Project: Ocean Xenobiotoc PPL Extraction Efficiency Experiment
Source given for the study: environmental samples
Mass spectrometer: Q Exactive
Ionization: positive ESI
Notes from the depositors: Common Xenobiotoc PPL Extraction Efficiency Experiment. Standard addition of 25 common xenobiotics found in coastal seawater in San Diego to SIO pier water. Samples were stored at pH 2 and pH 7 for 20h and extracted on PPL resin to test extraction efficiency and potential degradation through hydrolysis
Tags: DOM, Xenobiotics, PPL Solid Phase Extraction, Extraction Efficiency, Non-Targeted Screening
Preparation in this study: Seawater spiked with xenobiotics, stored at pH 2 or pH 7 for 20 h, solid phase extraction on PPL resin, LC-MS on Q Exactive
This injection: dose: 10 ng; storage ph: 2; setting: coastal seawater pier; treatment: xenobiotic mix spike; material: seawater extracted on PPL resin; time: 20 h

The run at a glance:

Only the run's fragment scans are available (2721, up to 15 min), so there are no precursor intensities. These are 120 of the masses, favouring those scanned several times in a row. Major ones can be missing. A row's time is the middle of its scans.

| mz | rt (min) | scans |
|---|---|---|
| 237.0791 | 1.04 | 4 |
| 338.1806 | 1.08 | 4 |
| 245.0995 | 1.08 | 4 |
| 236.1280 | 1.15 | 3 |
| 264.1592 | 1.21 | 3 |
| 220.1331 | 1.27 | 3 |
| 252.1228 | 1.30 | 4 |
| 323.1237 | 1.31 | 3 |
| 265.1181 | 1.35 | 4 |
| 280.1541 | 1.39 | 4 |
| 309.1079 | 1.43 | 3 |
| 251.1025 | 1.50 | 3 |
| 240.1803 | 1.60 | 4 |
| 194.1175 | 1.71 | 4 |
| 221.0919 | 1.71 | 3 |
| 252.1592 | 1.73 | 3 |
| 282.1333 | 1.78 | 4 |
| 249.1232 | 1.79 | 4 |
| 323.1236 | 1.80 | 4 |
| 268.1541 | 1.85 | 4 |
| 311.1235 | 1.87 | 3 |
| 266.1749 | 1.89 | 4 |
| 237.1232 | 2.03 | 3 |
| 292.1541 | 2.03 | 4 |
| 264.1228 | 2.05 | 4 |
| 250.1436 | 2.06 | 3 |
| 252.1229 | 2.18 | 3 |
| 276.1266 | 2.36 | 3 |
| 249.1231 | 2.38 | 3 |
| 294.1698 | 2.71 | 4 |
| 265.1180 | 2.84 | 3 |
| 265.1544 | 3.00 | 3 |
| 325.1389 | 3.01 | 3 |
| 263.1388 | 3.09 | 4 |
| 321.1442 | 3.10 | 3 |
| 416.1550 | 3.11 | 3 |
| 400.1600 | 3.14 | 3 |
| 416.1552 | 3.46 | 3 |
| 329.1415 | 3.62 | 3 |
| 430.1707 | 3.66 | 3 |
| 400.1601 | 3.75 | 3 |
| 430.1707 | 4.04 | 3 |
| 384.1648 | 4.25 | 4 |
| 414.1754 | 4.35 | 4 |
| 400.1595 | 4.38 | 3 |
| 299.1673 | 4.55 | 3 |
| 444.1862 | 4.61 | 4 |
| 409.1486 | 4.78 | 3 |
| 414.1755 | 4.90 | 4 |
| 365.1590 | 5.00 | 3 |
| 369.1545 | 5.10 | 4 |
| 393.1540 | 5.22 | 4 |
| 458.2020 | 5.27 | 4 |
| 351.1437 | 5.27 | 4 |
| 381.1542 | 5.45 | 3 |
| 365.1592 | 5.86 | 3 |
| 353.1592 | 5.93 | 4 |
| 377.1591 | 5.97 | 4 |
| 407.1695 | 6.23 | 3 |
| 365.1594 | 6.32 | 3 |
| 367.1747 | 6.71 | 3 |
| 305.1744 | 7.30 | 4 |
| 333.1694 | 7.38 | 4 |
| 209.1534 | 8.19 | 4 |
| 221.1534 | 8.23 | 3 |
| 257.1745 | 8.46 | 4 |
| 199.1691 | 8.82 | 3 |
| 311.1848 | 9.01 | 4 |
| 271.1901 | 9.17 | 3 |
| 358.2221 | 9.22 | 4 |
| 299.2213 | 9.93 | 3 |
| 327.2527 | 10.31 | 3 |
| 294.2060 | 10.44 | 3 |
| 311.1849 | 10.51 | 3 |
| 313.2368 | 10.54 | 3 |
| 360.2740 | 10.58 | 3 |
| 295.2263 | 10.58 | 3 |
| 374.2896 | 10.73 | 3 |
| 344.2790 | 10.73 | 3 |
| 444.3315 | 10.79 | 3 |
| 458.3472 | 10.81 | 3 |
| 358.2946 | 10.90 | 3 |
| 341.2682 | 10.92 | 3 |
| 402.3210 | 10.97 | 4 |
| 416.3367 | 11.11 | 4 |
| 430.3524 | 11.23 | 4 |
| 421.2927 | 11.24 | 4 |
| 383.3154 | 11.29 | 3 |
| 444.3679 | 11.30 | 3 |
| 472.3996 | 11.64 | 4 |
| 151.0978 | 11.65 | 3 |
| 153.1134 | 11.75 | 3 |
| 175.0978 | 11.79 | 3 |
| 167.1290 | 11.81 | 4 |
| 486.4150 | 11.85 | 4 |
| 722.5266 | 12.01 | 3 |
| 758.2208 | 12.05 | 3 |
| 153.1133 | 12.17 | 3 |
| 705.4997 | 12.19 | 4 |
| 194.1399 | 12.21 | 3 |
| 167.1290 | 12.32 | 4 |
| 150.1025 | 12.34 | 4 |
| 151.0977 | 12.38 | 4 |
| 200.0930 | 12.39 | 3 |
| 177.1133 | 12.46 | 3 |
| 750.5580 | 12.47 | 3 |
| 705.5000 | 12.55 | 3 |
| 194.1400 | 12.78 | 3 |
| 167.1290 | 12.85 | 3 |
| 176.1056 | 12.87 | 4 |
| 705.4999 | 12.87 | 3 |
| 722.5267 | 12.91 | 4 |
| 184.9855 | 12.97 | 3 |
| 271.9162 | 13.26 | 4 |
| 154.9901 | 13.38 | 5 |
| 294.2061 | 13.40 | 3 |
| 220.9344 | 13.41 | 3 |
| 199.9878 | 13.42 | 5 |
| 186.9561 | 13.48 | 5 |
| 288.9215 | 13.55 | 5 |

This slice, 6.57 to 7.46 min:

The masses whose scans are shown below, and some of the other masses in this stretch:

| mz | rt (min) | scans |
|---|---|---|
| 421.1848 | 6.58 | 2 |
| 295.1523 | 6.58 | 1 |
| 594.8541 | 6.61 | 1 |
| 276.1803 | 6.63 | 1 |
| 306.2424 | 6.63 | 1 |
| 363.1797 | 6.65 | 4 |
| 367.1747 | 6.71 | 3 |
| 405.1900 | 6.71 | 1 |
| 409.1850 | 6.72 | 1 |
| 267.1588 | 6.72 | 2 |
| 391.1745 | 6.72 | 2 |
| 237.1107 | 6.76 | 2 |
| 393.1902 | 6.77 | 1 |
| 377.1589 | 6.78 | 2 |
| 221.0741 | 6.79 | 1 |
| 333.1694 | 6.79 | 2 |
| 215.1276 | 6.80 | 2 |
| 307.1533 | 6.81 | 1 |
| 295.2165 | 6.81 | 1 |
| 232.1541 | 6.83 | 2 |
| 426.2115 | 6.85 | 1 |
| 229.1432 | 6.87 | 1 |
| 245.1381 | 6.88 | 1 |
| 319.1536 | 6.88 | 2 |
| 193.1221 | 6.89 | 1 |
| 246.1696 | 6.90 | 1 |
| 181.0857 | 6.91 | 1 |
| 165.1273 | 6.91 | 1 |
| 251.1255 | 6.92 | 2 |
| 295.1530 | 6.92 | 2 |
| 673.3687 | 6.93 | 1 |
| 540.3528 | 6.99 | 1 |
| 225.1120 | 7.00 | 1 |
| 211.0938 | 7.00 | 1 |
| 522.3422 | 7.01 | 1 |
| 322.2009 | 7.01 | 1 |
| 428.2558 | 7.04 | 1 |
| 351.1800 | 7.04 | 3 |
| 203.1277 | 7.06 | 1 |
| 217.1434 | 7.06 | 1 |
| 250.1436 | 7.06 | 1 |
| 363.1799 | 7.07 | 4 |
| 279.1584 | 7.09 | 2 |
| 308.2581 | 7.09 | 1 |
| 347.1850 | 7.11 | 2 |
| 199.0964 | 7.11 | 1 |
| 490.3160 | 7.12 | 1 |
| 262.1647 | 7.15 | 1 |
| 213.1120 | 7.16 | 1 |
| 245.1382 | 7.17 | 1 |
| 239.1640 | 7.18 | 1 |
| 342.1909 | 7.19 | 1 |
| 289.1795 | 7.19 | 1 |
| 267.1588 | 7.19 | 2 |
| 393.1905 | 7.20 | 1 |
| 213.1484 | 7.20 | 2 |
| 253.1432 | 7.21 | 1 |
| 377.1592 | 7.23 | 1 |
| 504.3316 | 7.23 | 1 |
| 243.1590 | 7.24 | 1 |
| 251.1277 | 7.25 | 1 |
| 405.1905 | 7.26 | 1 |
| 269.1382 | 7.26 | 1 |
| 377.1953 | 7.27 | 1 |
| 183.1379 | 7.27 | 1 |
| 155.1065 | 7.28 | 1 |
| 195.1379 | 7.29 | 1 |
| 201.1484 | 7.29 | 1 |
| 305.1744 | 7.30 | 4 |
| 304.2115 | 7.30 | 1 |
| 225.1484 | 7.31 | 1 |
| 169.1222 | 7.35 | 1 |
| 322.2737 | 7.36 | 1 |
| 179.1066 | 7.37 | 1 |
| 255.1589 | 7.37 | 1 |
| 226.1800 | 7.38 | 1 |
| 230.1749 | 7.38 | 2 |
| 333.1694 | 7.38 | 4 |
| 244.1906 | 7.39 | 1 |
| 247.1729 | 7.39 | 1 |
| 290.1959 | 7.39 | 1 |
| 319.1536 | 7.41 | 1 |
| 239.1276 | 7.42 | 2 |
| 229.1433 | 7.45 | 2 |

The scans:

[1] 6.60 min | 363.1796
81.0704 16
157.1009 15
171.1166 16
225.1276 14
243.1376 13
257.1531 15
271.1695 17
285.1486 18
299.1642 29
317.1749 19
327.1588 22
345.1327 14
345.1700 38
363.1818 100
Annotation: Composition C20H27O6+; not identified further. Estimated probability 1.00.
Annotated peaks:
- 81.0704 = C6H9+
- 157.1009 = C12H13+
- 171.1166 = C13H15+ loss of C7H12O6
- 225.1276 = C16H17O+ loss of C4H10O5
- 243.1376 = C16H19O2+ loss of C4H8O4
- 271.1695 = C18H23O2+ loss of C2H4O4
- 285.1486 = C18H21O3+ loss of C2H6O3
- 299.1642 = C19H23O3+ loss of CH2O2 + H2O
- 317.1749 = C19H25O4+ loss of CH2O2
- 345.1700 = C20H25O5+ loss of H2O
- 363.1818 = C20H27O6+ (precursor)

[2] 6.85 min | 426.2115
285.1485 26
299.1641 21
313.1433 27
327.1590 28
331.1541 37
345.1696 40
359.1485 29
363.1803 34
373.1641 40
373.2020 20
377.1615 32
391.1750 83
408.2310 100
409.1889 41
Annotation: Ion C21H32NO8+, likely [M+NH4]+ of C21H28O8; structure open. Estimated probability 0.95.
Annotated peaks:
- 285.1485 = C18H21O3+
- 299.1641 = C19H23O3+
- 313.1433 = C19H21O4+
- 327.1590 = C20H23O4+
- 331.1541 = C19H23O5+
- 345.1696 = C20H25O5+
- 363.1803 = C20H27O6+ loss of CH5NO2
- 391.1750 = C21H27O7+ loss of H2O + NH3

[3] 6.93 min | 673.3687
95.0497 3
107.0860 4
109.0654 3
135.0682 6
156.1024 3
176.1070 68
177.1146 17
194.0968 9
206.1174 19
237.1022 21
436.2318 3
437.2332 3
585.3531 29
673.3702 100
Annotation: By mass alone: 107.0860 C8H11+. Tentative formulas, best first: C36H53N2O10+, score 0.21. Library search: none.

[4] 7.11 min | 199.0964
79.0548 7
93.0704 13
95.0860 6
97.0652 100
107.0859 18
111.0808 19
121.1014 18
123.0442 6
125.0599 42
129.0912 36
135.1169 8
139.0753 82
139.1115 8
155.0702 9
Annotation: Composition C10H15O4+; not identified further. Estimated probability 1.00.
Annotated peaks:
- 79.0548 = C6H7+ loss of C4H8O4
- 93.0704 = C7H9+ loss of C3H6O4
- 95.0860 = C7H11+ loss of C3H4O4
- 97.0652 = C6H9O+ loss of C4H6O3
- 107.0859 = C8H11+ loss of C2H4O4
- 111.0808 = C7H11O+ loss of C3H4O3
- 123.0442 = C7H7O2+ loss of C3H8O2
- 125.0599 = C7H9O2+ loss of C3H6O2
- 129.0912 = C7H13O2+ loss of C3H2O2
- 139.0753 = C8H11O2+ loss of C2H4O2
- 155.0702 = C8H11O3+ loss of C2H4O

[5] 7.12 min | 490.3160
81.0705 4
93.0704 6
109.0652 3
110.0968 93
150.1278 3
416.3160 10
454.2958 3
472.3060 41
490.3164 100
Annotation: Composition C28H44NO6+; not identified further. Estimated probability 1.00.
Annotated peaks:
- 93.0704 = C7H9+
- 110.0968 = C7H12N+
- 416.3160 = C26H42NO3+ loss of C2H2O3
- 472.3060 = C28H42NO5+ loss of H2O
- 490.3164 = C28H44NO6+ (precursor)

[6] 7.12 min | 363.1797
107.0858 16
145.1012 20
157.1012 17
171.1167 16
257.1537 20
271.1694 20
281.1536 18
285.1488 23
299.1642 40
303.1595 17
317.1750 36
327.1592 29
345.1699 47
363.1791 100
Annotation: Ion C20H27O6+, likely [M+H]+ of C20H26O6; structure open. Estimated probability 0.94.
Annotated peaks:
- 107.0858 = C8H11+
- 145.1012 = C11H13+
- 157.1012 = C12H13+
- 171.1167 = C13H15+ loss of C7H12O6
- 257.1537 = C17H21O2+ loss of C3H6O4
- 271.1694 = C18H23O2+ loss of C2H4O4
- 281.1536 = C19H21O2+
- 285.1488 = C18H21O3+ loss of C2H6O3
- 299.1642 = C19H23O3+ loss of CH2O2 + H2O
- 303.1595 = C18H23O4+ loss of C2H4O2
- 317.1750 = C19H25O4+ loss of CH2O2
- 327.1592 = C20H23O4+ loss of 2 H2O
- 345.1699 = C20H25O5+ loss of H2O
- 363.1791 = C20H27O6+ (precursor)

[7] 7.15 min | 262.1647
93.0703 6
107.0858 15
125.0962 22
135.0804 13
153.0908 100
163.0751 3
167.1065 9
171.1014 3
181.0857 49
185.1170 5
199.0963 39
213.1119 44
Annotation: Ion C12H24NO5+, likely [M+NH4]+ of C12H20O5; structure open. Estimated probability 0.99.
Annotated peaks:
- 93.0703 = C7H9+
- 107.0858 = C8H11+
- 125.0962 = C8H13O+ loss of C4H11NO4
- 135.0804 = C9H11O+
- 153.0908 = C9H13O2+
- 167.1065 = C10H15O2+
- 181.0857 = C10H13O3+
- 185.1170 = C10H17O3+ loss of C2H7NO2
- 199.0963 = C10H15O4+
- 213.1119 = C11H17O4+
Ranked candidates for C12H20O5 [M+NH4]+:
- dimethyl 4-oxodecanedioate, COC(=O)CCCCCC(=O)CCC(=O)OC (42%)
- dimethyl 5-oxodecanedioate, COC(=O)CCCCC(=O)CCCC(=O)OC (4%)
- other (54%)

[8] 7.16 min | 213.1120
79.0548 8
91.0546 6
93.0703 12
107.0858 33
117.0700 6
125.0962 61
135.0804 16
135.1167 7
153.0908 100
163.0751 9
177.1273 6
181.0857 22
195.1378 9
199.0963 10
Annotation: Composition C11H17O4+; not identified further. May be an in-source fragment. Estimated probability 1.00.
Annotated peaks:
- 79.0548 = C6H7+ loss of C5H10O4
- 91.0546 = C7H7+ loss of C4H10O4
- 93.0703 = C7H9+ loss of C4H8O4
- 107.0858 = C8H11+ loss of C3H6O4
- 117.0700 = C9H9+
- 125.0962 = C8H13O+ loss of C3H4O3
- 135.0804 = C9H11O+ loss of C2H6O3
- 135.1167 = C10H15+ loss of CH2O4
- 153.0908 = C9H13O2+ loss of C2H4O2
- 163.0751 = C10H11O2+
- 181.0857 = C10H13O3+ loss of CH4O
- 199.0963 = C10H15O4+ loss of CH2

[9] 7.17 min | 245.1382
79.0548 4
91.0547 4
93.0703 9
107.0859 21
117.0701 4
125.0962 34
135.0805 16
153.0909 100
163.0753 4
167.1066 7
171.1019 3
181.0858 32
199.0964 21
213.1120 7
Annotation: Comes out with scan 7, and together they fit one molecule, C12H20O5, as [M+NH4]+ there and [M+H]+ here. Tentatively dimethyl 4-oxodecanedioate, COC(=O)CCCCCC(=O)CCC(=O)OC or a related isomer (C12H20O5, [M+H]+). Estimated probability 0.52.
Annotated peaks:
- 91.0547 = C7H7+
- 93.0703 = C7H9+ loss of C5H12O5
- 107.0859 = C8H11+ loss of C4H10O5
- 117.0701 = C9H9+
- 125.0962 = C8H13O+ loss of C4H8O4
- 135.0805 = C9H11O+
- 153.0909 = C9H13O2+ loss of C3H8O3
- 167.1066 = C10H15O2+ loss of C2H6O3
- 181.0858 = C10H13O3+
- 199.0964 = C10H15O4+ loss of C2H6O
- 213.1120 = C11H17O4+ loss of CH4O
Ranked candidates for C12H20O5 [M+H]+:
- dimethyl 4-oxodecanedioate, COC(=O)CCCCCC(=O)CCC(=O)OC (38%)
- dimethyl 5-oxodecanedioate, COC(=O)CCCCC(=O)CCCC(=O)OC (4%)
- dimethyl 2-(3-oxobutyl)hexanedioate, COC(=O)CCCC(CCC(C)=O)C(=O)OC (3%)
- other (55%)

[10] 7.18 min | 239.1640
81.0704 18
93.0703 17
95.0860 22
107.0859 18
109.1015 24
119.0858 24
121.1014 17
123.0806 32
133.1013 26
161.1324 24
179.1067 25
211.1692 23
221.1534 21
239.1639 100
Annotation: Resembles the [M+H-H2O]+ spectrum of 5-hydroxyculmorin (CC1(C)C(O)CCC2(C)C3C(O)CC2(C)C(O)C31, m/z 237.1849); the precursor differs by +O -CH2. Ion formula C14H23O3+. The scaffold is a hypothesis.
Annotated peaks:
- 81.0704 = C6H9+ loss of C8H14O3
- 93.0703 = C7H9+ loss of C7H14O3
- 95.0860 = C7H11+ loss of C7H12O3
- 107.0859 = C8H11+ loss of C6H12O3
- 109.1015 = C8H13+ loss of C6H10O3
- 119.0858 = C9H11+ loss of C5H12O3
- 123.0806 = C8H11O+ loss of C6H12O2
- 161.1324 = C12H17+ loss of C2H6O3
- 221.1534 = C14H21O2+ loss of H2O
- 239.1639 = C14H23O3+ (precursor)

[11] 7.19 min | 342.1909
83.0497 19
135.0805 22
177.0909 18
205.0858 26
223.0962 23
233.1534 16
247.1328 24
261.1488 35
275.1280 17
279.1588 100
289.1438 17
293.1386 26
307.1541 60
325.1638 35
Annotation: Ion C17H28NO6+, likely [M+NH4]+ of C17H24O6; structure open. Estimated probability 0.99.
Annotated peaks:
- 83.0497 = C5H7O+
- 135.0805 = C9H11O+
- 177.0909 = C11H13O2+ loss of C6H15NO4
- 223.0962 = C12H15O4+ loss of C5H13NO2
- 233.1534 = C15H21O2+ loss of C2H7NO4
- 247.1328 = C15H19O3+
- 261.1488 = C16H21O3+
- 275.1280 = C16H19O4+
- 279.1588 = C16H23O4+ loss of CH5NO2
- 289.1438 = C17H21O4+ loss of 2 H2O + NH3
- 293.1386 = C16H21O5+
- 307.1541 = C17H23O5+ loss of H2O + NH3

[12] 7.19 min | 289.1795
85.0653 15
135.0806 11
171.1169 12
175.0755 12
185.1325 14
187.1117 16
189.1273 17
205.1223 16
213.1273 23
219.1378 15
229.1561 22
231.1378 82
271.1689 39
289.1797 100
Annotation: Composition C18H25O3+; not identified further. Estimated probability 1.00.
Annotated peaks:
- 85.0653 = C5H9O+
- 135.0806 = C9H11O+ loss of C9H14O2
- 171.1169 = C13H15+ loss of C5H10O3
- 175.0755 = C11H11O2+ loss of C7H14O
- 185.1325 = C14H17+ loss of C4H8O3
- 187.1117 = C13H15O+ loss of C5H10O2
- 189.1273 = C13H17O+ loss of C5H8O2
- 205.1223 = C13H17O2+ loss of C5H8O
- 213.1273 = C15H17O+ loss of C3H8O2
- 219.1378 = C14H19O2+ loss of C4H6O
- 231.1378 = C15H19O2+ loss of C3H6O
- 271.1689 = C18H23O2+ loss of H2O
- 289.1797 = C18H25O3+ (precursor)

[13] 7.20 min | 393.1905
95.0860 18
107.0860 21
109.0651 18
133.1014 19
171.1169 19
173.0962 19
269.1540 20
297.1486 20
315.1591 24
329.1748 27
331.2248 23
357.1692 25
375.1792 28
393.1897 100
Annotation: Ion C21H29O7+, likely [M+H]+ of C21H28O7; structure open. Estimated probability 0.87.
Annotated peaks:
- 95.0860 = C7H11+
- 107.0860 = C8H11+
- 109.0651 = C7H9O+
- 171.1169 = C13H15+
- 173.0962 = C12H13O+
- 269.1540 = C18H21O2+ loss of C3H8O5
- 297.1486 = C19H21O3+
- 315.1591 = C19H23O4+ loss of C2H6O3
- 329.1748 = C20H25O4+ loss of CH2O2 + H2O
- 393.1897 = C21H29O7+ (precursor)

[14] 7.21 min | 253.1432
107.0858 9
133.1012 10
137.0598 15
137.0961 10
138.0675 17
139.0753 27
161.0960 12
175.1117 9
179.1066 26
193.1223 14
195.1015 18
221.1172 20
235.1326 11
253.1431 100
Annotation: Composition C14H21O4+; not identified further. Estimated probability 1.00.
Annotated peaks:
- 107.0858 = C8H11+ loss of C6H10O4
- 137.0598 = C8H9O2+ loss of C6H12O2
- 137.0961 = C9H13O+ loss of C5H8O3
- 138.0675 = C8H10O2+•
- 139.0753 = C8H11O2+ loss of C6H10O2
- 161.0960 = C11H13O+ loss of C3H8O3
- 175.1117 = C12H15O+ loss of C2H6O3
- 179.1066 = C11H15O2+ loss of C3H6O2
- 193.1223 = C12H17O2+ loss of C2H4O2
- 195.1015 = C11H15O3+ loss of C3H6O
- 221.1172 = C13H17O3+ loss of CH4O
- 235.1326 = C14H19O3+ loss of H2O
- 253.1431 = C14H21O4+ (precursor)

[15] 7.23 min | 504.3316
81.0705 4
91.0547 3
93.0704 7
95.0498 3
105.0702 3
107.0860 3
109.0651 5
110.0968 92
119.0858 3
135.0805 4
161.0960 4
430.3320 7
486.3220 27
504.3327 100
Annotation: Composition C29H46NO6+; not identified further. Estimated probability 1.00.
Annotated peaks:
- 81.0705 = C6H9+
- 93.0704 = C7H9+
- 109.0651 = C7H9O+
- 110.0968 = C7H12N+
- 135.0805 = C9H11O+
- 430.3320 = C27H44NO3+ loss of C2H2O3
- 486.3220 = C29H44NO5+ loss of H2O
- 504.3327 = C29H46NO6+ (precursor)

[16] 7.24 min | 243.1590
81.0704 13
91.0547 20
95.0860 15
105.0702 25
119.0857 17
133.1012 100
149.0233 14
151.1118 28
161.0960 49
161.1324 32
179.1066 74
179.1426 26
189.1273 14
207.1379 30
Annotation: Ion C13H23O4+, likely [M+H]+ of C13H22O4; structure open. Estimated probability 0.91.
Annotated peaks:
- 81.0704 = C6H9+ loss of C7H14O4
- 91.0547 = C7H7+
- 95.0860 = C7H11+ loss of C6H12O4
- 105.0702 = C8H9+
- 119.0857 = C9H11+
- 151.1118 = C10H15O+ loss of C3H8O3
- 161.0960 = C11H13O+
- 161.1324 = C12H17+
- 179.1066 = C11H15O2+
- 179.1426 = C12H19O+ loss of CH2O2 + H2O
- 189.1273 = C13H17O+ loss of 3 H2O
- 207.1379 = C13H19O2+ loss of 2 H2O
Ranked candidates for C13H22O4 [M+H]+:
- dimethyl undec-3-enedioate, COC(=O)CC=CCCCCCCC(=O)OC (37%)
- dimethyl 5-methylidenedecanedioate, C=C(CCCCC(=O)OC)CCCC(=O)OC (3%)
- other (60%)

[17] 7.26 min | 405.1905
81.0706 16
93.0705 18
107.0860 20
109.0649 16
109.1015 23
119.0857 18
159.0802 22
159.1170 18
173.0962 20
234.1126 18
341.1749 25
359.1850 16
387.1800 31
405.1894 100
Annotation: Ion C22H29O7+, likely [M+H]+ of C22H28O7; structure open. Estimated probability 0.83.
Annotated peaks:
- 81.0706 = C6H9+
- 93.0705 = C7H9+
- 107.0860 = C8H11+
- 109.0649 = C7H9O+
- 109.1015 = C8H13+
- 119.0857 = C9H11+
- 159.0802 = C11H11O+
- 159.1170 = C12H15+
- 173.0962 = C12H13O+
- 341.1749 = C21H25O4+ loss of CH2O2 + H2O
- 387.1800 = C22H27O6+ loss of H2O
- 405.1894 = C22H29O7+ (precursor)

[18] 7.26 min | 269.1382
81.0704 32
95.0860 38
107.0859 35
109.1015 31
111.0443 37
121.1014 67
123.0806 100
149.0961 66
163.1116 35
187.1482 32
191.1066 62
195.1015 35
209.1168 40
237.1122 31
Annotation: Composition C14H21O5+; not identified further. May be an in-source fragment. Estimated probability 0.99.
Annotated peaks:
- 81.0704 = C6H9+ loss of C8H12O5
- 95.0860 = C7H11+ loss of C7H10O5
- 107.0859 = C8H11+ loss of C6H10O5
- 109.1015 = C8H13+ loss of C6H8O5
- 111.0443 = C6H7O2+ loss of C8H14O3
- 123.0806 = C8H11O+ loss of C6H10O4
- 149.0961 = C10H13O+ loss of C4H8O4
- 163.1116 = C11H15O+ loss of C3H6O4
- 191.1066 = C12H15O2+ loss of C2H6O3
- 195.1015 = C11H15O3+ loss of C3H6O2
- 209.1168 = C12H17O3+ loss of C2H4O2
- 237.1122 = C13H17O4+ loss of CH4O

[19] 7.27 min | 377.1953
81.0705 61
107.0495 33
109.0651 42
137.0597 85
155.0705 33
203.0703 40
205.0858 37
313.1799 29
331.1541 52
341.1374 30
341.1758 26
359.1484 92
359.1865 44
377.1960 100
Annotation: Ion C21H29O6+, likely [M+H]+ of C21H28O6; structure open. Estimated probability 0.84.
Annotated peaks:
- 81.0705 = C6H9+
- 107.0495 = C7H7O+
- 109.0651 = C7H9O+
- 137.0597 = C8H9O2+
- 155.0705 = C8H11O3+
- 203.0703 = C12H11O3+ loss of C9H18O3
- 205.0858 = C12H13O3+ loss of C9H16O3
- 313.1799 = C20H25O3+ loss of CH2O2 + H2O
- 331.1541 = C19H23O5+ loss of C2H6O
- 341.1758 = C21H25O4+ loss of 2 H2O
- 359.1865 = C21H27O5+ loss of H2O
- 377.1960 = C21H29O6+ (precursor)

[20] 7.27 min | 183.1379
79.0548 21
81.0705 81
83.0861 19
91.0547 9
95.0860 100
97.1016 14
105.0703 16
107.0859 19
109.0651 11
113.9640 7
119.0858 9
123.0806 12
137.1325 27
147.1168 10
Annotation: Composition C11H19O2+; not identified further. Estimated probability 1.00.
Annotated peaks:
- 79.0548 = C6H7+ loss of C5H12O2
- 81.0705 = C6H9+ loss of C5H10O2
- 83.0861 = C6H11+ loss of C5H8O2
- 91.0547 = C7H7+
- 95.0860 = C7H11+ loss of C4H8O2
- 97.1016 = C7H13+ loss of C4H6O2
- 105.0703 = C8H9+
- 107.0859 = C8H11+ loss of C3H8O2
- 109.0651 = C7H9O+ loss of C4H10O
- 119.0858 = C9H11+
- 123.0806 = C8H11O+ loss of C3H8O
- 137.1325 = C10H17+ loss of CH2O2
- 147.1168 = C11H15+ loss of 2 H2O

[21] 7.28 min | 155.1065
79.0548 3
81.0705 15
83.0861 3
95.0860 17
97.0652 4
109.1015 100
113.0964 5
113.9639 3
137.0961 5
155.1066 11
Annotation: Ion C9H15O2+, likely [M+H]+ of C9H14O2; structure open. Estimated probability 0.95.
Annotated peaks:
- 81.0705 = C6H9+ loss of C3H6O2
- 95.0860 = C7H11+ loss of C2H4O2
- 97.0652 = C6H9O+ loss of C3H6O
- 109.1015 = C8H13+ loss of CH2O2
- 113.0964 = C7H13O+ loss of C2H2O
- 137.0961 = C9H13O+ loss of H2O
- 155.1066 = C9H15O2+ (precursor)
Ranked candidates for C9H14O2 [M+H]+:
- 2-nonen-4-olide, CCCCCC1C=CC(=O)O1 (43%)
- 2-butan-2-yl-2,3-dihydropyran-6-one, CCC(C)C1CC=CC(=O)O1 (5%)
- 2-butyl-3-methyl-2H-furan-5-one, CCCCC1OC(=O)C=C1C (3%)
- other (49%)

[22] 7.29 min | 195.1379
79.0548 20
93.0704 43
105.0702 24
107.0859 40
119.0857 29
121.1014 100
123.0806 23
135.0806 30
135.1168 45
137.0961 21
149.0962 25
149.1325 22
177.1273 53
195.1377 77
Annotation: Composition C12H19O2+; not identified further. Estimated probability 1.00.
Annotated peaks:
- 79.0548 = C6H7+ loss of C6H12O2
- 93.0704 = C7H9+ loss of C5H10O2
- 105.0702 = C8H9+ loss of C4H10O2
- 107.0859 = C8H11+ loss of C4H8O2
- 119.0857 = C9H11+ loss of C3H8O2
- 123.0806 = C8H11O+ loss of C4H8O
- 135.0806 = C9H11O+ loss of C3H8O
- 135.1168 = C10H15+ loss of C2H4O2
- 137.0961 = C9H13O+ loss of C3H6O
- 149.0962 = C10H13O+ loss of C2H6O
- 149.1325 = C11H17+ loss of CH2O2
- 177.1273 = C12H17O+ loss of H2O
- 195.1377 = C12H19O2+ (precursor)

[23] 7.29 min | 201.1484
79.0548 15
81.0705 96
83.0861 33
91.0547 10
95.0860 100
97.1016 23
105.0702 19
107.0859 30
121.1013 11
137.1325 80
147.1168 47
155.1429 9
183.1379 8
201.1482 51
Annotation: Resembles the [M+H-H2O]+ spectrum of Brassylic acid (O=C(O)CCCCCCCCCCCC(=O)O, m/z 227.1642); the precursor differs by -C2H2. That gives C11H21O3+. Treat the relationship as a lead only.
Annotated peaks:
- 79.0548 = C6H7+
- 81.0705 = C6H9+ loss of C5H12O3
- 83.0861 = C6H11+ loss of C5H10O3
- 91.0547 = C7H7+
- 95.0860 = C7H11+ loss of C4H10O3
- 97.1016 = C7H13+ loss of C4H8O3
- 105.0702 = C8H9+
- 107.0859 = C8H11+
- 137.1325 = C10H17+ loss of CH2O2 + H2O
- 147.1168 = C11H15+ loss of 3 H2O
- 155.1429 = C10H19O+ loss of CH2O2
- 183.1379 = C11H19O2+ loss of H2O
- 201.1482 = C11H21O3+ (precursor)

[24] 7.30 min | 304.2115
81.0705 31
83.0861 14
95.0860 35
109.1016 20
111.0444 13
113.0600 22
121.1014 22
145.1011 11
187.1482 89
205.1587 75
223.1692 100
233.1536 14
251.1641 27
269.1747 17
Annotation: Ion C15H30NO5+, likely [M+NH4]+ of C15H26O5; structure open. Estimated probability 0.98.
Annotated peaks:
- 81.0705 = C6H9+
- 83.0861 = C6H11+
- 95.0860 = C7H11+
- 109.1016 = C8H13+ loss of C7H17NO5
- 111.0444 = C6H7O2+
- 113.0600 = C6H9O2+ loss of C9H21NO3
- 145.1011 = C11H13+
- 187.1482 = C14H19+
- 205.1587 = C14H21O+
- 223.1692 = C14H23O2+
- 233.1536 = C15H21O2+
- 251.1641 = C15H23O3+ loss of 2 H2O + NH3
- 269.1747 = C15H25O4+ loss of H2O + NH3

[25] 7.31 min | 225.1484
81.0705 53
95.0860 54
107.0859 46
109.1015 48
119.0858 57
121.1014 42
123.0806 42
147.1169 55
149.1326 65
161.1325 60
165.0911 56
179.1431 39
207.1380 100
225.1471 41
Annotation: Ion C13H21O3+, likely [M+H]+ of C13H20O3; structure open. Estimated probability 0.71.
Annotated peaks:
- 81.0705 = C6H9+ loss of C7H12O3
- 95.0860 = C7H11+ loss of C6H10O3
- 107.0859 = C8H11+ loss of C5H10O3
- 109.1015 = C8H13+ loss of C5H8O3
- 119.0858 = C9H11+ loss of C4H10O3
- 123.0806 = C8H11O+ loss of C5H10O2
- 147.1169 = C11H15+ loss of C2H6O3
- 149.1326 = C11H17+ loss of C2H4O3
- 161.1325 = C12H17+ loss of CH2O2 + H2O
- 165.0911 = C10H13O2+ loss of C3H8O
- 179.1431 = C12H19O+ loss of CH2O2
- 207.1380 = C13H19O2+ loss of H2O
- 225.1471 = C13H21O3+ (precursor)

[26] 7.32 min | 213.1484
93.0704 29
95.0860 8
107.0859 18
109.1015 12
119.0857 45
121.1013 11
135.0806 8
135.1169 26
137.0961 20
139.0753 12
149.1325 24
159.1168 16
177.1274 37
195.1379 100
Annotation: Composition C12H21O3+; not identified further. Estimated probability 1.00.
Annotated peaks:
- 93.0704 = C7H9+ loss of C5H12O3
- 95.0860 = C7H11+ loss of C5H10O3
- 107.0859 = C8H11+ loss of C4H10O3
- 109.1015 = C8H13+ loss of C4H8O3
- 119.0857 = C9H11+
- 135.0806 = C9H11O+
- 135.1169 = C10H15+ loss of C2H6O3
- 137.0961 = C9H13O+ loss of C3H8O2
- 139.0753 = C8H11O2+ loss of C4H10O
- 149.1325 = C11H17+ loss of CH2O2 + H2O
- 159.1168 = C12H15+ loss of 3 H2O
- 177.1274 = C12H17O+ loss of 2 H2O
- 195.1379 = C12H19O2+ loss of H2O

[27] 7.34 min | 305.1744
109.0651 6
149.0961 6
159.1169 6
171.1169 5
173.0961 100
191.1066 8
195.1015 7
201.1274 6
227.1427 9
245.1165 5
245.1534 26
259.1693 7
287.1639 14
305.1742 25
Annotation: Composition C18H25O4+; not identified further. Estimated probability 1.00.
Annotated peaks:
- 109.0651 = C7H9O+ loss of C11H16O3
- 149.0961 = C10H13O+ loss of C8H12O3
- 159.1169 = C12H15+ loss of C6H10O4
- 171.1169 = C13H15+ loss of C5H10O4
- 173.0961 = C12H13O+ loss of C6H12O3
- 191.1066 = C12H15O2+ loss of C6H10O2
- 195.1015 = C11H15O3+ loss of C7H10O
- 201.1274 = C14H17O+ loss of C4H8O3
- 227.1427 = C16H19O+ loss of C2H6O3
- 245.1534 = C16H21O2+ loss of C2H4O2
- 259.1693 = C17H23O2+ loss of CH2O2
- 287.1639 = C18H23O3+ loss of H2O
- 305.1742 = C18H25O4+ (precursor)

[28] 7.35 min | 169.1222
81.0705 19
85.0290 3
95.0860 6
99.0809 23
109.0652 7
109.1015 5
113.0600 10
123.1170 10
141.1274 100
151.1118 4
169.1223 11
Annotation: Composition C10H17O2+; not identified further. Estimated probability 1.00.
Annotated peaks:
- 81.0705 = C6H9+ loss of C4H8O2
- 95.0860 = C7H11+ loss of C3H6O2
- 99.0809 = C6H11O+ loss of C4H6O
- 109.0652 = C7H9O+ loss of C3H8O
- 109.1015 = C8H13+ loss of C2H4O2
- 113.0600 = C6H9O2+ loss of C4H8
- 123.1170 = C9H15+ loss of CH2O2
- 141.1274 = C9H17O+ loss of CO
- 169.1223 = C10H17O2+ (precursor)

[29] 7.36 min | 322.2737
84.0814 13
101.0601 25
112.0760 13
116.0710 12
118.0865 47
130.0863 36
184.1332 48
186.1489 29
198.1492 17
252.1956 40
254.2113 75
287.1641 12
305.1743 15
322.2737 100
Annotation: Composition C20H36NO2+; not identified further. Estimated probability 0.91.
Annotated peaks:
- 84.0814 = C5H10N+
- 101.0601 = C5H9O2+
- 112.0760 = C6H10NO+
- 116.0710 = C5H10NO2+
- 118.0865 = C5H12NO2+
- 130.0863 = C6H12NO2+ loss of C14H24
- 184.1332 = C10H18NO2+ loss of C10H18
- 186.1489 = C10H20NO2+ loss of C10H16
- 198.1492 = C11H20NO2+ loss of C9H16
- 252.1956 = C15H26NO2+ loss of C5H10
- 254.2113 = C15H28NO2+ loss of C5H8
- 322.2737 = C20H36NO2+ (precursor)

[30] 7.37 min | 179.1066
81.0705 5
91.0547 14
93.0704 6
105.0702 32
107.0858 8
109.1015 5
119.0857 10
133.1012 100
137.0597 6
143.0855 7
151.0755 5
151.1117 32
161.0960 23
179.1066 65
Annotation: Composition C11H15O2+; not identified further. Estimated probability 1.00.
Annotated peaks:
- 81.0705 = C6H9+ loss of C5H6O2
- 91.0547 = C7H7+ loss of C4H8O2
- 93.0704 = C7H9+ loss of C4H6O2
- 105.0702 = C8H9+ loss of C3H6O2
- 107.0858 = C8H11+ loss of C3H4O2
- 109.1015 = C8H13+ loss of C3H2O2
- 119.0857 = C9H11+ loss of C2H4O2
- 137.0597 = C8H9O2+ loss of C3H6
- 143.0855 = C11H11+ loss of 2 H2O
- 151.0755 = C9H11O2+ loss of C2H4
- 151.1117 = C10H15O+ loss of CO
- 161.0960 = C11H13O+ loss of H2O
- 179.1066 = C11H15O2+ (precursor)

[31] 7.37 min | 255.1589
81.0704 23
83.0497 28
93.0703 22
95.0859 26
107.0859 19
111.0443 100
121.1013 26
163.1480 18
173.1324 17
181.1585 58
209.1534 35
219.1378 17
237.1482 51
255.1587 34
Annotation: Composition C14H23O4+; not identified further. Estimated probability 1.00.
Annotated peaks:
- 81.0704 = C6H9+ loss of C8H14O4
- 83.0497 = C5H7O+ loss of C9H16O3
- 93.0703 = C7H9+ loss of C7H14O4
- 95.0859 = C7H11+ loss of C7H12O4
- 107.0859 = C8H11+ loss of C6H12O4
- 111.0443 = C6H7O2+ loss of C8H16O2
- 163.1480 = C12H19+ loss of C2H4O4
- 173.1324 = C13H17+
- 181.1585 = C12H21O+ loss of C2H2O3
- 209.1534 = C13H21O2+ loss of CH2O2
- 219.1378 = C14H19O2+ loss of 2 H2O
- 237.1482 = C14H21O3+ loss of H2O
- 255.1587 = C14H23O4+ (precursor)

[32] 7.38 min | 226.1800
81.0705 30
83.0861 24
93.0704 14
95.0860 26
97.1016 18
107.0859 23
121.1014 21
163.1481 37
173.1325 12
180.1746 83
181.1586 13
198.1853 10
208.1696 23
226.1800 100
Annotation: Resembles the [M+H-H2O]+ spectrum of Brassylic acid (O=C(O)CCCCCCCCCCCC(=O)O, m/z 227.1642); the precursor differs by +HN -O. That gives C13H24NO2+. Suggests O replaced by NH (such as acid to amide). The scaffold is a hypothesis.
Annotated peaks:
- 81.0705 = C6H9+ loss of C7H15NO2
- 83.0861 = C6H11+ loss of C7H13NO2
- 93.0704 = C7H9+ loss of C6H15NO2
- 95.0860 = C7H11+ loss of C6H13NO2
- 97.1016 = C7H13+ loss of C6H11NO2
- 107.0859 = C8H11+ loss of C5H13NO2
- 163.1481 = C12H19+ loss of CH5NO2
- 173.1325 = C13H17+ loss of 2 H2O + NH3
- 180.1746 = C12H22N+ loss of CH2O2
- 181.1586 = C12H21O+ loss of CH3NO
- 208.1696 = C13H22NO+ loss of H2O
- 226.1800 = C13H24NO2+ (precursor)

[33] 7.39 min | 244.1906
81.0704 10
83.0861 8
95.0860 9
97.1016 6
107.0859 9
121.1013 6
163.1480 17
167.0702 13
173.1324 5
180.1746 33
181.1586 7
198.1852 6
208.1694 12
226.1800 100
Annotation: Ion C13H26NO3+, likely [M+H]+ of C13H25NO3; structure open. Estimated probability 0.97. Class: Fatty Acyls.
Annotated peaks:
- 81.0704 = C6H9+ loss of C7H17NO3
- 83.0861 = C6H11+ loss of C7H15NO3
- 95.0860 = C7H11+ loss of C6H15NO3
- 97.1016 = C7H13+ loss of C6H13NO3
- 107.0859 = C8H11+
- 163.1480 = C12H19+
- 173.1324 = C13H17+
- 180.1746 = C12H22N+ loss of CH2O2 + H2O
- 181.1586 = C12H21O+ loss of CH5NO2
- 198.1852 = C12H24NO+ loss of CH2O2
- 208.1694 = C13H22NO+ loss of 2 H2O
- 226.1800 = C13H24NO2+ loss of H2O
Ranked candidates for C13H25NO3 [M+H]+:
- 13-amino-13-oxotridecanoic acid, NC(=O)CCCCCCCCCCCC(=O)O (in silico) (21%)
- other (79%)

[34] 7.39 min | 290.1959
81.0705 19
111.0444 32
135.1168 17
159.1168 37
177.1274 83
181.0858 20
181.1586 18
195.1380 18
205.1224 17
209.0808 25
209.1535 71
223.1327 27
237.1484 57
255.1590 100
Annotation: Ion C14H28NO5+, likely [M+NH4]+ of C14H24O5; structure open. Estimated probability 0.97.
Annotated peaks:
- 81.0705 = C6H9+
- 111.0444 = C6H7O2+
- 135.1168 = C10H15+
- 159.1168 = C12H15+
- 177.1274 = C12H17O+
- 181.1586 = C12H21O+ loss of C2H7NO4
- 195.1380 = C12H19O2+
- 205.1224 = C13H17O2+
- 209.1535 = C13H21O2+
- 223.1327 = C13H19O3+
- 237.1484 = C14H21O3+ loss of 2 H2O + NH3
- 255.1590 = C14H23O4+ loss of H2O + NH3

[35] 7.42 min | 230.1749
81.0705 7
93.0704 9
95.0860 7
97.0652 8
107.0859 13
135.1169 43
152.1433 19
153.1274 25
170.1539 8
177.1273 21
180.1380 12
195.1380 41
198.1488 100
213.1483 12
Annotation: Ion C12H24NO3+, likely [M+H]+ of C12H23NO3; structure open. Estimated probability 0.97.
Annotated peaks:
- 81.0705 = C6H9+ loss of C6H15NO3
- 93.0704 = C7H9+
- 95.0860 = C7H11+ loss of C5H13NO3
- 97.0652 = C6H9O+ loss of C6H15NO2
- 107.0859 = C8H11+
- 135.1169 = C10H15+
- 152.1433 = C10H18N+ loss of C2H6O3
- 153.1274 = C10H17O+ loss of C2H7NO2
- 170.1539 = C10H20NO+ loss of C2H4O2
- 177.1273 = C12H17O+ loss of 2 H2O + NH3
- 180.1380 = C11H18NO+
- 195.1380 = C12H19O2+ loss of H2O + NH3
- 198.1488 = C11H20NO2+ loss of CH4O
- 213.1483 = C12H21O3+ loss of NH3

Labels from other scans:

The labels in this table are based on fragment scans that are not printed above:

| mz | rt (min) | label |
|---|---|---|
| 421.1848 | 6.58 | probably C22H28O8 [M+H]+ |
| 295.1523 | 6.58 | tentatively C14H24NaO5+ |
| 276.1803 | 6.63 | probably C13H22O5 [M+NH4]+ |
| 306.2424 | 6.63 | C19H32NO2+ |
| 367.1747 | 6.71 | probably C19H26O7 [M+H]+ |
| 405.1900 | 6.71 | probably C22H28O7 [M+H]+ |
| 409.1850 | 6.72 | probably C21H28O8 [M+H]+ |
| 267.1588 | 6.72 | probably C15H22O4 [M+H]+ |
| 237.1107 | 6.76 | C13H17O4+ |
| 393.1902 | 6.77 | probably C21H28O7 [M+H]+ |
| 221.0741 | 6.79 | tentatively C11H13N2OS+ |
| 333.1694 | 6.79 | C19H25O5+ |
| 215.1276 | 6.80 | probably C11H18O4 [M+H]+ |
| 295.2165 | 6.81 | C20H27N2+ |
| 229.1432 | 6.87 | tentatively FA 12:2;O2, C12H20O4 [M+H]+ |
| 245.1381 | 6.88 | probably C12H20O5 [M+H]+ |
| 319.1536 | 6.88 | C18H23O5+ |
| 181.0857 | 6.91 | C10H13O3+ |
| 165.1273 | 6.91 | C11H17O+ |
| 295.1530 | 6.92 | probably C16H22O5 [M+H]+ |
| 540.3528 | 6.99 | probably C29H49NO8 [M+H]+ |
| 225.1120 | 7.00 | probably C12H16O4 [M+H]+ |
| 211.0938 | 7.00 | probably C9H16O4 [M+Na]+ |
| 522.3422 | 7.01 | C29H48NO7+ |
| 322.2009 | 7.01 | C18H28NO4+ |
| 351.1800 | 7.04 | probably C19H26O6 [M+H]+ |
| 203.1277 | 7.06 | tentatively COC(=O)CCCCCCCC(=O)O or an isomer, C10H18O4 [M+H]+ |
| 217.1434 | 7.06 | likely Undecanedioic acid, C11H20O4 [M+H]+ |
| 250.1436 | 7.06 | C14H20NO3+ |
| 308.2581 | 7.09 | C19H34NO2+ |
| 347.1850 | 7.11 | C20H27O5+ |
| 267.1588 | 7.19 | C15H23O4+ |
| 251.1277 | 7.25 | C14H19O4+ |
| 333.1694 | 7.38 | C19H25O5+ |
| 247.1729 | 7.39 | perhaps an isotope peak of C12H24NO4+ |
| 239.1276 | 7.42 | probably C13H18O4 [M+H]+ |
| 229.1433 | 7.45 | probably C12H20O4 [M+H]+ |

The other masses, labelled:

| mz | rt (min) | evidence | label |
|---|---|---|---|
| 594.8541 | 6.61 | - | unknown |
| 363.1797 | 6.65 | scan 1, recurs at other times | C20H27O6+ (perhaps background, or a peak's tail) |
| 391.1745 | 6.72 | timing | probably [M+H-H2O]+ of the molecule that gives 409.1850 (C21H28O8) |
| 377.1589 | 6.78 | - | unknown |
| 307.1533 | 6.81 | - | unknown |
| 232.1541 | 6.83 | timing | probably [M+NH4]+ of the molecule that gives 215.1276 (C11H18O4) |
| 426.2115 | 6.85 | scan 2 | probably C21H28O8 [M+NH4]+ |
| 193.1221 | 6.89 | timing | probably [M+H-2H2O]+ of the molecule that gives 229.1432 (tentatively FA 12:2;O2) |
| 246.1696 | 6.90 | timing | probably [M+NH4]+ of the molecule that gives 229.1432 (tentatively FA 12:2;O2) |
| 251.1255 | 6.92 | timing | probably [M+Na]+ of the molecule that gives 229.1432 (tentatively FA 12:2;O2) |
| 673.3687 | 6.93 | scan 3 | unknown |
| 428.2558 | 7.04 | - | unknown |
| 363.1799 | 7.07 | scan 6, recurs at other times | probably C20H26O6 [M+H]+ (perhaps background, or a peak's tail) |
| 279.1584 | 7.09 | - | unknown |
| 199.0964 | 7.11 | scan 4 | C10H15O4+ |
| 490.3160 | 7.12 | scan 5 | C28H44NO6+ |
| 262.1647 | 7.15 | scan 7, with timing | probably [M+NH4]+ of the molecule that gives 245.1382 (tentatively dimethyl 4-oxodecanedioate or an isomer) |
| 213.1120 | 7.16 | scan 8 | C11H17O4+ |
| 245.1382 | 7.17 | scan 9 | tentatively dimethyl 4-oxodecanedioate or an isomer, C12H20O5 [M+H]+ |
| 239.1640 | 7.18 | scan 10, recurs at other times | C14H23O3+ (perhaps background, or a peak's tail) |
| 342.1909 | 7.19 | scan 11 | probably C17H24O6 [M+NH4]+ |
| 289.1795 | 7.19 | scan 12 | C18H25O3+ |
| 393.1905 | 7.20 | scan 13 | probably C21H28O7 [M+H]+ |
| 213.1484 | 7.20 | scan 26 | C12H21O3+ |
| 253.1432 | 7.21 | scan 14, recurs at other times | C14H21O4+ (perhaps background, or a peak's tail) |
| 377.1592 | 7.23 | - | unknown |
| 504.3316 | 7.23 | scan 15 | C29H46NO6+ |
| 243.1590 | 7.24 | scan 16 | probably C13H22O4 [M+H]+ |
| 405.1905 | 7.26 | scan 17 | probably C22H28O7 [M+H]+ |
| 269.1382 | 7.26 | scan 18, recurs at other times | C14H21O5+ (perhaps background, or a peak's tail) |
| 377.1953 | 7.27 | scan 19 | probably C21H28O6 [M+H]+ |
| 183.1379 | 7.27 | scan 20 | C11H19O2+ |
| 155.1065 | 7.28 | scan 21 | probably C9H14O2 [M+H]+ |
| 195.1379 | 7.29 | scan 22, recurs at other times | C12H19O2+ (perhaps background, or a peak's tail) |
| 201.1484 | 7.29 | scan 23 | C11H21O3+ |
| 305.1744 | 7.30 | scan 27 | C18H25O4+ |
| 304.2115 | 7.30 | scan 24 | probably C15H26O5 [M+NH4]+ |
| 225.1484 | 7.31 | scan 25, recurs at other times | probably C13H20O3 [M+H]+ (perhaps background, or a peak's tail) |
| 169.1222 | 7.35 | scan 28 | C10H17O2+ |
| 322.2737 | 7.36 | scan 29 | C20H36NO2+ |
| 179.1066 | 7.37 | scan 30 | C11H15O2+ |
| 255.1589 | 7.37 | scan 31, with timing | probably [M+H-H2O]+ of the molecule that gives 290.1959 (C14H24O5) |
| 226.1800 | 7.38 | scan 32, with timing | probably [M+H-H2O]+ of the molecule that gives 244.1906 (C13H25NO3) |
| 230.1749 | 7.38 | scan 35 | probably C12H23NO3 [M+H]+ |
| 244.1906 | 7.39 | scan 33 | probably C13H25NO3 [M+H]+ |
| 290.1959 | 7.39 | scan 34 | probably C14H24O5 [M+NH4]+ |
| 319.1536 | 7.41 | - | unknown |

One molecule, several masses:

- At 6.72 min, 2 masses probably come from one molecule, C21H28O8: 409.1850 [M+H]+ and 391.1745 [M+H-H2O]+.
- At 6.80 min, 2 masses probably come from one molecule, C11H18O4: 215.1276 [M+H]+ and 232.1541 [M+NH4]+.
- At 6.87 min, 4 masses probably come from one molecule, tentatively FA 12:2;O2 (C12H20O4): 229.1432 [M+H]+, 251.1255 [M+Na]+, 246.1696 [M+NH4]+ and 193.1221 [M+H-2H2O]+.
- At 7.17 min, 2 masses probably come from one molecule, tentatively dimethyl 4-oxodecanedioate or an isomer (C12H20O5): 245.1382 [M+H]+ and 262.1647 [M+NH4]+.
- At 7.39 min, 2 masses probably come from one molecule, C13H25NO3: 244.1906 [M+H]+ and 226.1800 [M+H-H2O]+.
- At 7.39 min, 2 masses probably come from one molecule, C14H24O5: 290.1959 [M+NH4]+ and 255.1589 [M+H-H2O]+.